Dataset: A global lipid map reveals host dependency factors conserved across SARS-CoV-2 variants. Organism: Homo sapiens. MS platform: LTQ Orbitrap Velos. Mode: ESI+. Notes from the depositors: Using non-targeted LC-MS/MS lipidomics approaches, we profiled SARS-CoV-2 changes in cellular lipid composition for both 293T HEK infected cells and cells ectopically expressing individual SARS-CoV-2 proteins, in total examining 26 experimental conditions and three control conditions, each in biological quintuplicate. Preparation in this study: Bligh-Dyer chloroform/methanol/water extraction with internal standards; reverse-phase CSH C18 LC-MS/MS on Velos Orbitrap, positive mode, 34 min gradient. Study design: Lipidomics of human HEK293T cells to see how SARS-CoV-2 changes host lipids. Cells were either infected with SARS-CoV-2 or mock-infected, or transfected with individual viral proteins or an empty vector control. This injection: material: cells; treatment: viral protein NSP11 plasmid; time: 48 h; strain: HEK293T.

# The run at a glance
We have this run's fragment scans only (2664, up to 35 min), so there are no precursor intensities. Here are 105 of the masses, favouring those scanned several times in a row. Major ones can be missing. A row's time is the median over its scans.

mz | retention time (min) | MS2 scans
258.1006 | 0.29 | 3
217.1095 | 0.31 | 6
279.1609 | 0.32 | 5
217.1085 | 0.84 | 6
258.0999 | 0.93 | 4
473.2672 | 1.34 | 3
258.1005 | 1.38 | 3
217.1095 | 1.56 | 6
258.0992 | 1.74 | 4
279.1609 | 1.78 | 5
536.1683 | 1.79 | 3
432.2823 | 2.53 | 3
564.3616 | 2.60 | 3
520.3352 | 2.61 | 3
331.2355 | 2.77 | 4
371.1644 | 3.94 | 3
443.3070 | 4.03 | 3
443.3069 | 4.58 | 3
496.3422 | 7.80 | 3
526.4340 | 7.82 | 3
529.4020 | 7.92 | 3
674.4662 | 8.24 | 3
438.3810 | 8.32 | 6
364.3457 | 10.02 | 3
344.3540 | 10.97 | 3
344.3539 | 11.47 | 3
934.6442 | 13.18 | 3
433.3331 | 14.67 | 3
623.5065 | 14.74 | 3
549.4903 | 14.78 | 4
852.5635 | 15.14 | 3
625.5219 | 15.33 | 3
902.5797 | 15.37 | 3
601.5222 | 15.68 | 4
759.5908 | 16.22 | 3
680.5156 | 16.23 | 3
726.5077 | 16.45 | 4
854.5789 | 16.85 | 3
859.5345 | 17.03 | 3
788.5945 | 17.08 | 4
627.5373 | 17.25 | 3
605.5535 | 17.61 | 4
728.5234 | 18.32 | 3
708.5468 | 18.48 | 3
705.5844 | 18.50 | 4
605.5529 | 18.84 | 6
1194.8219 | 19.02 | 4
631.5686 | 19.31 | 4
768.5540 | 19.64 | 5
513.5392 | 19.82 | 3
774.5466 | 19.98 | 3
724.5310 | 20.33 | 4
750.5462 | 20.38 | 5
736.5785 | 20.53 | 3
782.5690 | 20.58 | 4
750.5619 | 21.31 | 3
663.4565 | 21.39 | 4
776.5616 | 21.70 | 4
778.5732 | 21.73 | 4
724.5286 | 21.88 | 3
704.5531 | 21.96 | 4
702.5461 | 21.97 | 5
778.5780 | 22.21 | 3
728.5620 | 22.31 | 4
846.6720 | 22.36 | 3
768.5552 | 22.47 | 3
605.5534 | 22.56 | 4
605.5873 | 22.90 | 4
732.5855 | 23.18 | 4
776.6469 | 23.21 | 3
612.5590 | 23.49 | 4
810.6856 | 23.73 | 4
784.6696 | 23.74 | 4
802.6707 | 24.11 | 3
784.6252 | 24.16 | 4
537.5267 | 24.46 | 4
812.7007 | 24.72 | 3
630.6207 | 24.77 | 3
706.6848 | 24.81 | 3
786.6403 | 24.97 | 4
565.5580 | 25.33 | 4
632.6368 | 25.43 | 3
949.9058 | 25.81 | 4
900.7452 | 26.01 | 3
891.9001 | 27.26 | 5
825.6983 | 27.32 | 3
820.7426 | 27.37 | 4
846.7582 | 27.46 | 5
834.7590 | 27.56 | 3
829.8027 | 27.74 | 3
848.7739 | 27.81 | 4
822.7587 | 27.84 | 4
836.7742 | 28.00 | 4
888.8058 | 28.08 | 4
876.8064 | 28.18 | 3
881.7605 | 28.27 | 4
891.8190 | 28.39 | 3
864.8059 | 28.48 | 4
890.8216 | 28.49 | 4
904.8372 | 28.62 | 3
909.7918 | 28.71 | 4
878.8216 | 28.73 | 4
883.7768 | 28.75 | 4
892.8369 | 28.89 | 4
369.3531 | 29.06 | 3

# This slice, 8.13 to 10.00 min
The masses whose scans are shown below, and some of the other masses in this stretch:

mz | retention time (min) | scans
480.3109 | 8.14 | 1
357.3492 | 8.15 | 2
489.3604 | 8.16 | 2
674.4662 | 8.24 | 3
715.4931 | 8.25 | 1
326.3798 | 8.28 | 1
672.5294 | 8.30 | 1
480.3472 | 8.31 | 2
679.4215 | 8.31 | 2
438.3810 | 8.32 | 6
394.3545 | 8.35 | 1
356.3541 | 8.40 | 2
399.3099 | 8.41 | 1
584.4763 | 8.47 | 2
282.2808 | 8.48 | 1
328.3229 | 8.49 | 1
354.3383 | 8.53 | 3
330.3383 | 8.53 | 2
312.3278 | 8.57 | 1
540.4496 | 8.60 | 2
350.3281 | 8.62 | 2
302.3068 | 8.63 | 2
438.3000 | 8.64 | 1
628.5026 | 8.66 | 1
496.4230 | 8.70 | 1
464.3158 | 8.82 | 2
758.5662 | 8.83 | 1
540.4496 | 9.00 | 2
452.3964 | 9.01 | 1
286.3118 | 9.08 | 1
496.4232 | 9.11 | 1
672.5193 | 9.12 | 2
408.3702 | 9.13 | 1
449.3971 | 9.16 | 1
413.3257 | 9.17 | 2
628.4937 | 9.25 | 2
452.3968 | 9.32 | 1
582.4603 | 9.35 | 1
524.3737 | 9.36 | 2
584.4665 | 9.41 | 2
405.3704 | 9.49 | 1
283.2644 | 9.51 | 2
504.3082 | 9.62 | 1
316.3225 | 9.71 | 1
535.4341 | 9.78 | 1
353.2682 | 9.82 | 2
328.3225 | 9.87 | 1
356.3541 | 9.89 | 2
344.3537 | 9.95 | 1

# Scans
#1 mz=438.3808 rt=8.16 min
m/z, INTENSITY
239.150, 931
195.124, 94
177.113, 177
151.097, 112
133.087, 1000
C23H52NO6+; most likely C23H48O6 as [M+NH4]+. No structure assigned. Confidence 0.92. Likely class: Organooxygen compounds.
Candidates for C23H48O6 [M+NH4]+, with the chance of each:
0.13 2-[2-[2-[2-(2-tridecoxyethoxy)ethoxy]ethoxy]ethoxy]ethanol, CCCCCCCCCCCCCOCCOCCOCCOCCOCCO
0.12 CCCCCCCCCCCC(C)OCCOCCOCCOCCOCCO (in silico)
0.75 none of these
Annotated peaks:
m/z 151.097 C6H15O4+
m/z 195.124 C8H19O5+
m/z 239.150 C10H23O6+

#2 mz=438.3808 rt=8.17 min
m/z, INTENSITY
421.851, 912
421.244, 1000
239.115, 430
Composition C23H52NO6+; not identified further. This scan alone may not settle the call. Some main peaks are unassigned, so the spectrum may be mixed.

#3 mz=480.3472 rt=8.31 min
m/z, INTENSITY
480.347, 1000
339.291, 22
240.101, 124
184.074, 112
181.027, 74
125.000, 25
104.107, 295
C24H51NO6P+; most likely C24H50NO6P as [M+H]+. No structure assigned. Confidence 0.96. Likely class: Glycerophospholipids.
Annotated peaks:
m/z 104.107 C5H14NO+
m/z 125.000 C2H6O4P+
m/z 181.027 C5H10O5P+
m/z 184.074 C5H15NO4P+
m/z 240.101 C8H19NO5P+
m/z 339.291 C21H39O3+
m/z 480.347 C24H51NO6P+ (precursor)

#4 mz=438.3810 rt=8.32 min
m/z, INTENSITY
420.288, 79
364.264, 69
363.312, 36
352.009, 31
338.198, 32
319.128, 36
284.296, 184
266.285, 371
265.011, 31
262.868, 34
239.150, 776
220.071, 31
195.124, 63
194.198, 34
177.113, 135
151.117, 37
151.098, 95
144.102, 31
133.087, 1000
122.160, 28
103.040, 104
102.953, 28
C23H52NO6+; most likely C23H48O6 as [M+NH4]+. No structure assigned. Confidence 0.93. Likely class: Organooxygen compounds.
Candidates for C23H48O6 [M+NH4]+, with the chance of each:
0.14 CCCCCCCCCCCC(C)OCCOCCOCCOCCOCCO (in silico)
0.10 2-[2-[2-[2-(2-tridecoxyethoxy)ethoxy]ethoxy]ethoxy]ethanol, CCCCCCCCCCCCCOCCOCCOCCOCCOCCO
0.76 none of these
Annotated peaks:
m/z 103.040 C4H7O3+
m/z 151.098 C6H15O4+
m/z 195.124 C8H19O5+
m/z 239.150 C10H23O6+

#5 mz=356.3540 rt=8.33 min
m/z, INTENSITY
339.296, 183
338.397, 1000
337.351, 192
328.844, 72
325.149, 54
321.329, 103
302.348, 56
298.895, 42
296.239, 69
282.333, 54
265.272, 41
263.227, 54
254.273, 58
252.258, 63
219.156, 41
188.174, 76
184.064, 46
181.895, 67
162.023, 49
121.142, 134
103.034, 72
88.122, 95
Tentative composition C22H46NO2+. Some main peaks are unassigned, so the spectrum may be mixed.

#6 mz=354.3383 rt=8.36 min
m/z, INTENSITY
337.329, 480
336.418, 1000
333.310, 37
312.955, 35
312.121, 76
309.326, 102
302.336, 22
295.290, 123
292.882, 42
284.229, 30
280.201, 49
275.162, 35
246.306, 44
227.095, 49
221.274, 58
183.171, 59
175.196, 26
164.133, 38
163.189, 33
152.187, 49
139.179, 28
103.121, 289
Tentative composition C22H44NO2+. This scan alone may not settle the call. Some main peaks are unassigned, so the spectrum may be mixed.

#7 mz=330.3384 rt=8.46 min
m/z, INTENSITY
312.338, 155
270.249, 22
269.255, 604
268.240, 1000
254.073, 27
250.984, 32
Composition C20H44NO2+; not identified further. This scan alone may not settle the call. Some main peaks are unassigned, so the spectrum may be mixed.

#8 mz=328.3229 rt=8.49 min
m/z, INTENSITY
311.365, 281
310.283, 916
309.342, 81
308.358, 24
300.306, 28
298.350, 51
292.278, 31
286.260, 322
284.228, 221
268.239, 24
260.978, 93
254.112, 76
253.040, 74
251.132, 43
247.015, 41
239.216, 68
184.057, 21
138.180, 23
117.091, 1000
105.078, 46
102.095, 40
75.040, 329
Tentative composition C20H42NO2+. Some main peaks are unassigned, so the spectrum may be mixed.

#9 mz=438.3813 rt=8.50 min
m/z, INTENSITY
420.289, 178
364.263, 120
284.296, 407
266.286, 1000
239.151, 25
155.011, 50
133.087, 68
Tentative composition C23H52NO6+. This scan alone may not settle the call. Some main peaks are unassigned, so the spectrum may be mixed.

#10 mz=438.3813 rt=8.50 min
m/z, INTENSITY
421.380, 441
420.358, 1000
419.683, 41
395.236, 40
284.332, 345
Tentative composition C23H52NO6+. This scan alone may not settle the call. Some main peaks are unassigned, so the spectrum may be mixed.

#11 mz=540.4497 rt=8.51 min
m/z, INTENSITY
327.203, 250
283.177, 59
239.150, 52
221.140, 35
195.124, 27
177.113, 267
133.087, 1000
[M+NH4]+ of C28H58O8; a weak lead is CCCCCCCCCCCCCCOCCOCCOCCOCCOCCOCCOCCO or something close to it. Confidence 0.51. Likely class: Organooxygen compounds.
Annotated peaks:
m/z 239.150 C10H23O6+
m/z 283.177 C12H27O7+
m/z 327.203 C14H31O8+

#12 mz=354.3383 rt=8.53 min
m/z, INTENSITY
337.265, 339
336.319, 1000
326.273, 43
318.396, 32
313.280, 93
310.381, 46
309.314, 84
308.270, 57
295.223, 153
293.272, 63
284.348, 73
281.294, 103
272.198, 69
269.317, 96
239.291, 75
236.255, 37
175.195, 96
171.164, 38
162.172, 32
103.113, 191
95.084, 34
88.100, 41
Tentative composition C22H44NO2+. Some main peaks are unassigned, so the spectrum may be mixed.

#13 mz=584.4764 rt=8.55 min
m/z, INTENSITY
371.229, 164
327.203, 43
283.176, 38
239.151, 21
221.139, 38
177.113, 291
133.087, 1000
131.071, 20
Tentative composition C30H66NO9+. Confidence 0.66. Likely class: Organooxygen compounds.
Candidates for C30H62O9 [M+NH4]+, with the chance of each:
0.47 CCCCCCCCCCCCCCOCCOCCOCCOCCOCCOCCOCCOCCO
0.53 none of these
Annotated peaks:
m/z 133.087 C6H13O3+
m/z 177.113 C8H17O4+
m/z 327.203 C14H31O8+
m/z 371.229 C16H35O9+

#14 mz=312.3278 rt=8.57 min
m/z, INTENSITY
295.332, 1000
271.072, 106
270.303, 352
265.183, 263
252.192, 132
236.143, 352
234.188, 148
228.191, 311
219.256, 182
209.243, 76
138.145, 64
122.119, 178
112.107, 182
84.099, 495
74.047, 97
Tentative composition C20H42NO+. This scan alone may not settle the call. Some main peaks are unassigned, so the spectrum may be mixed.

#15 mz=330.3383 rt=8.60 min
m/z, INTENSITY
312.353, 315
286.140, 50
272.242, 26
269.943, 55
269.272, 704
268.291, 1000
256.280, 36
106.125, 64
Tentative composition C20H44NO2+. This scan alone may not settle the call. Some main peaks are unassigned, so the spectrum may be mixed.

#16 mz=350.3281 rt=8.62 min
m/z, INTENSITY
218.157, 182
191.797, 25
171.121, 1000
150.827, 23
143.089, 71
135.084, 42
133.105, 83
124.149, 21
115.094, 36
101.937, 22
Tentative composition C19H44NO4+. This spectrum alone may not be enough to confirm it. Some main peaks are unassigned, so the spectrum may be mixed.

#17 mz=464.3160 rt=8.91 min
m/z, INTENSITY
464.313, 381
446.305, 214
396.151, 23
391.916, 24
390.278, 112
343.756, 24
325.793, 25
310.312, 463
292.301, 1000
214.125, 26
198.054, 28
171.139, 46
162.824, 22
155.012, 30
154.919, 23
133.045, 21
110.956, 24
Lipid LPE O-18:2 (C23H46NO6P, [M+H]+); chains and positions are not fixed. Confidence 0.94.
Annotated peaks:
m/z 171.139 C10H19O2+
m/z 292.301 C20H38N+
m/z 310.312 C20H40NO+
m/z 390.278 C20H41NO4P+ loss of C3H6O2
m/z 446.305 C23H45NO5P+ loss of H2O
m/z 464.313 C23H47NO6P+ (precursor)

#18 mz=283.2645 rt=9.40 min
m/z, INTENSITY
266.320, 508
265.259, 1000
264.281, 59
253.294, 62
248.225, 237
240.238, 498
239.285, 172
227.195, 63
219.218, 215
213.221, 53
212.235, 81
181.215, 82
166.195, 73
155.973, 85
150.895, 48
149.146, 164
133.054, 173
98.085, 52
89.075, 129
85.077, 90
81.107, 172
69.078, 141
C18H35O2+; most likely C18H34O2 as [M+H]+. No structure assigned. Some main peaks are unassigned, so the spectrum may be mixed.

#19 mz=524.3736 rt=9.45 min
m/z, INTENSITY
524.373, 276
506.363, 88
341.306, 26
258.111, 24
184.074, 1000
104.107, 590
LPC 18:0, C26H54NO7P, [M+H]+; lysophosphatidylcholine by its class-specific fragments. The spectrum gives chain length, not branching or attachment site.
Annotated peaks:
m/z 104.107 C5H14NO+
m/z 184.074 C5H15NO4P+
m/z 506.363 C26H53NO6P+ loss of H2O
m/z 524.373 C26H55NO7P+ (precursor)

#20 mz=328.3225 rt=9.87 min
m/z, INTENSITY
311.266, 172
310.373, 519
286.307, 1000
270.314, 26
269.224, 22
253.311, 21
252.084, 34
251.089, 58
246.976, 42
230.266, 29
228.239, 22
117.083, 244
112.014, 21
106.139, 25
Composition C20H42NO2+; not identified further. Some main peaks are unassigned, so the spectrum may be mixed.

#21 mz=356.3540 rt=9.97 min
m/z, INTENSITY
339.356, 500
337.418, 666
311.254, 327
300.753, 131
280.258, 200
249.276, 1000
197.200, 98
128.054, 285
Composition C22H46NO2+; not identified further. Some main peaks are unassigned, so the spectrum may be mixed.

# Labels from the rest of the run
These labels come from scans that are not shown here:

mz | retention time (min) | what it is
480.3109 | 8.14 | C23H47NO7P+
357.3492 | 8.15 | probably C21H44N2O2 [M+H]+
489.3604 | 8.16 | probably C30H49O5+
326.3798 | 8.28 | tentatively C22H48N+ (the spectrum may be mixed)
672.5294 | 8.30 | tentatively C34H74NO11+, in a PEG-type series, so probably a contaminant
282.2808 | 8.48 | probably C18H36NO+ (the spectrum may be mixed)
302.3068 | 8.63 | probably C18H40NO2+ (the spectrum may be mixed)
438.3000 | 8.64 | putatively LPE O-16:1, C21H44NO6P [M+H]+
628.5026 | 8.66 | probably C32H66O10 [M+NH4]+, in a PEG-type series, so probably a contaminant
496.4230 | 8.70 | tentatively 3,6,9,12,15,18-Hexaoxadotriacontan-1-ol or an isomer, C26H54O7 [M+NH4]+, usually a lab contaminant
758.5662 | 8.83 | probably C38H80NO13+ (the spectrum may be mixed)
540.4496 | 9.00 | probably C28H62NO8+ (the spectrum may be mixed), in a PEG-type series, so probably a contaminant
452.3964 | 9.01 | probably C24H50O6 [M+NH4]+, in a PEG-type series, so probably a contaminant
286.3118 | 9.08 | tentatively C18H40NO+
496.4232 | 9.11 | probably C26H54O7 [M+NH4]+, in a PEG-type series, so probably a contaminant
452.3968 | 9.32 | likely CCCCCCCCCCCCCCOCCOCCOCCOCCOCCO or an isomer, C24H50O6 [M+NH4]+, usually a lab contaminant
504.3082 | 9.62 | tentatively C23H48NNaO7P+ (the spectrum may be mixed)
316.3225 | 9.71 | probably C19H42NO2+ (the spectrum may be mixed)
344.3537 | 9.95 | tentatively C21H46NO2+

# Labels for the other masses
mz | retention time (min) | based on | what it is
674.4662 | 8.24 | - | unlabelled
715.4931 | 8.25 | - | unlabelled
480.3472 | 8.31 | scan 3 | probably C24H50NO6P [M+H]+
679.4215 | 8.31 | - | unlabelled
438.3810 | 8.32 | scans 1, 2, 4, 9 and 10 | probably C23H48O6 [M+NH4]+, in a PEG-type series, so probably a contaminant
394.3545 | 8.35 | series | probably a PEG-type polymer or detergent, in a series 44.026 Da apart in neutral mass
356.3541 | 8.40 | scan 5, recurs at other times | tentatively C22H46NO2+ (the spectrum may be mixed) (perhaps background, or a peak's tail)
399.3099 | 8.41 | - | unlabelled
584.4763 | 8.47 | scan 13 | tentatively C30H66NO9+, in a PEG-type series, so probably a contaminant
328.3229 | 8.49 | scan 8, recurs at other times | tentatively C20H42NO2+ (the spectrum may be mixed) (perhaps background, or a peak's tail)
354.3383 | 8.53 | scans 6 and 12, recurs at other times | tentatively C22H44NO2+ (the spectrum may be mixed) (perhaps background, or a peak's tail)
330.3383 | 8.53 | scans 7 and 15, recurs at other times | probably C20H44NO2+ (the spectrum may be mixed) (perhaps background, or a peak's tail)
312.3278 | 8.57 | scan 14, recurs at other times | tentatively C20H42NO+ (the spectrum may be mixed) (perhaps background, or a peak's tail)
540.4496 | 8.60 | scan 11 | tentatively CCCCCCCCCCCCCCOCCOCCOCCOCCOCCOCCOCCO or an isomer, C28H58O8 [M+NH4]+, usually a lab contaminant
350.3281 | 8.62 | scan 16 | tentatively C19H44NO4+ (the spectrum may be mixed), in a PEG-type series, so probably a contaminant
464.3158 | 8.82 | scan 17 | LPE O-18:2, C23H46NO6P [M+H]+
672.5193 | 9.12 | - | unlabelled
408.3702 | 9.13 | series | probably a PEG-type polymer or detergent, in a series 44.026 Da apart in neutral mass
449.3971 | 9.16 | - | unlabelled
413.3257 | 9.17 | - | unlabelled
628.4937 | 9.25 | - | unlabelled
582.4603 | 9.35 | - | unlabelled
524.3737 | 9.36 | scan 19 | LPC 18:0, C26H54NO7P [M+H]+
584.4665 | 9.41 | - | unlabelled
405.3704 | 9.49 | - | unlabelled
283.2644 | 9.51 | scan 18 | probably C18H34O2 [M+H]+ (the spectrum may be mixed)
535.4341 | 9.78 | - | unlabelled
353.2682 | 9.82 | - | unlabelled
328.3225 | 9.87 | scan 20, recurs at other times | probably C20H42NO2+ (the spectrum may be mixed) (perhaps background, or a peak's tail)
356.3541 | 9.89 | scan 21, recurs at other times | probably C22H46NO2+ (the spectrum may be mixed) (perhaps background, or a peak's tail)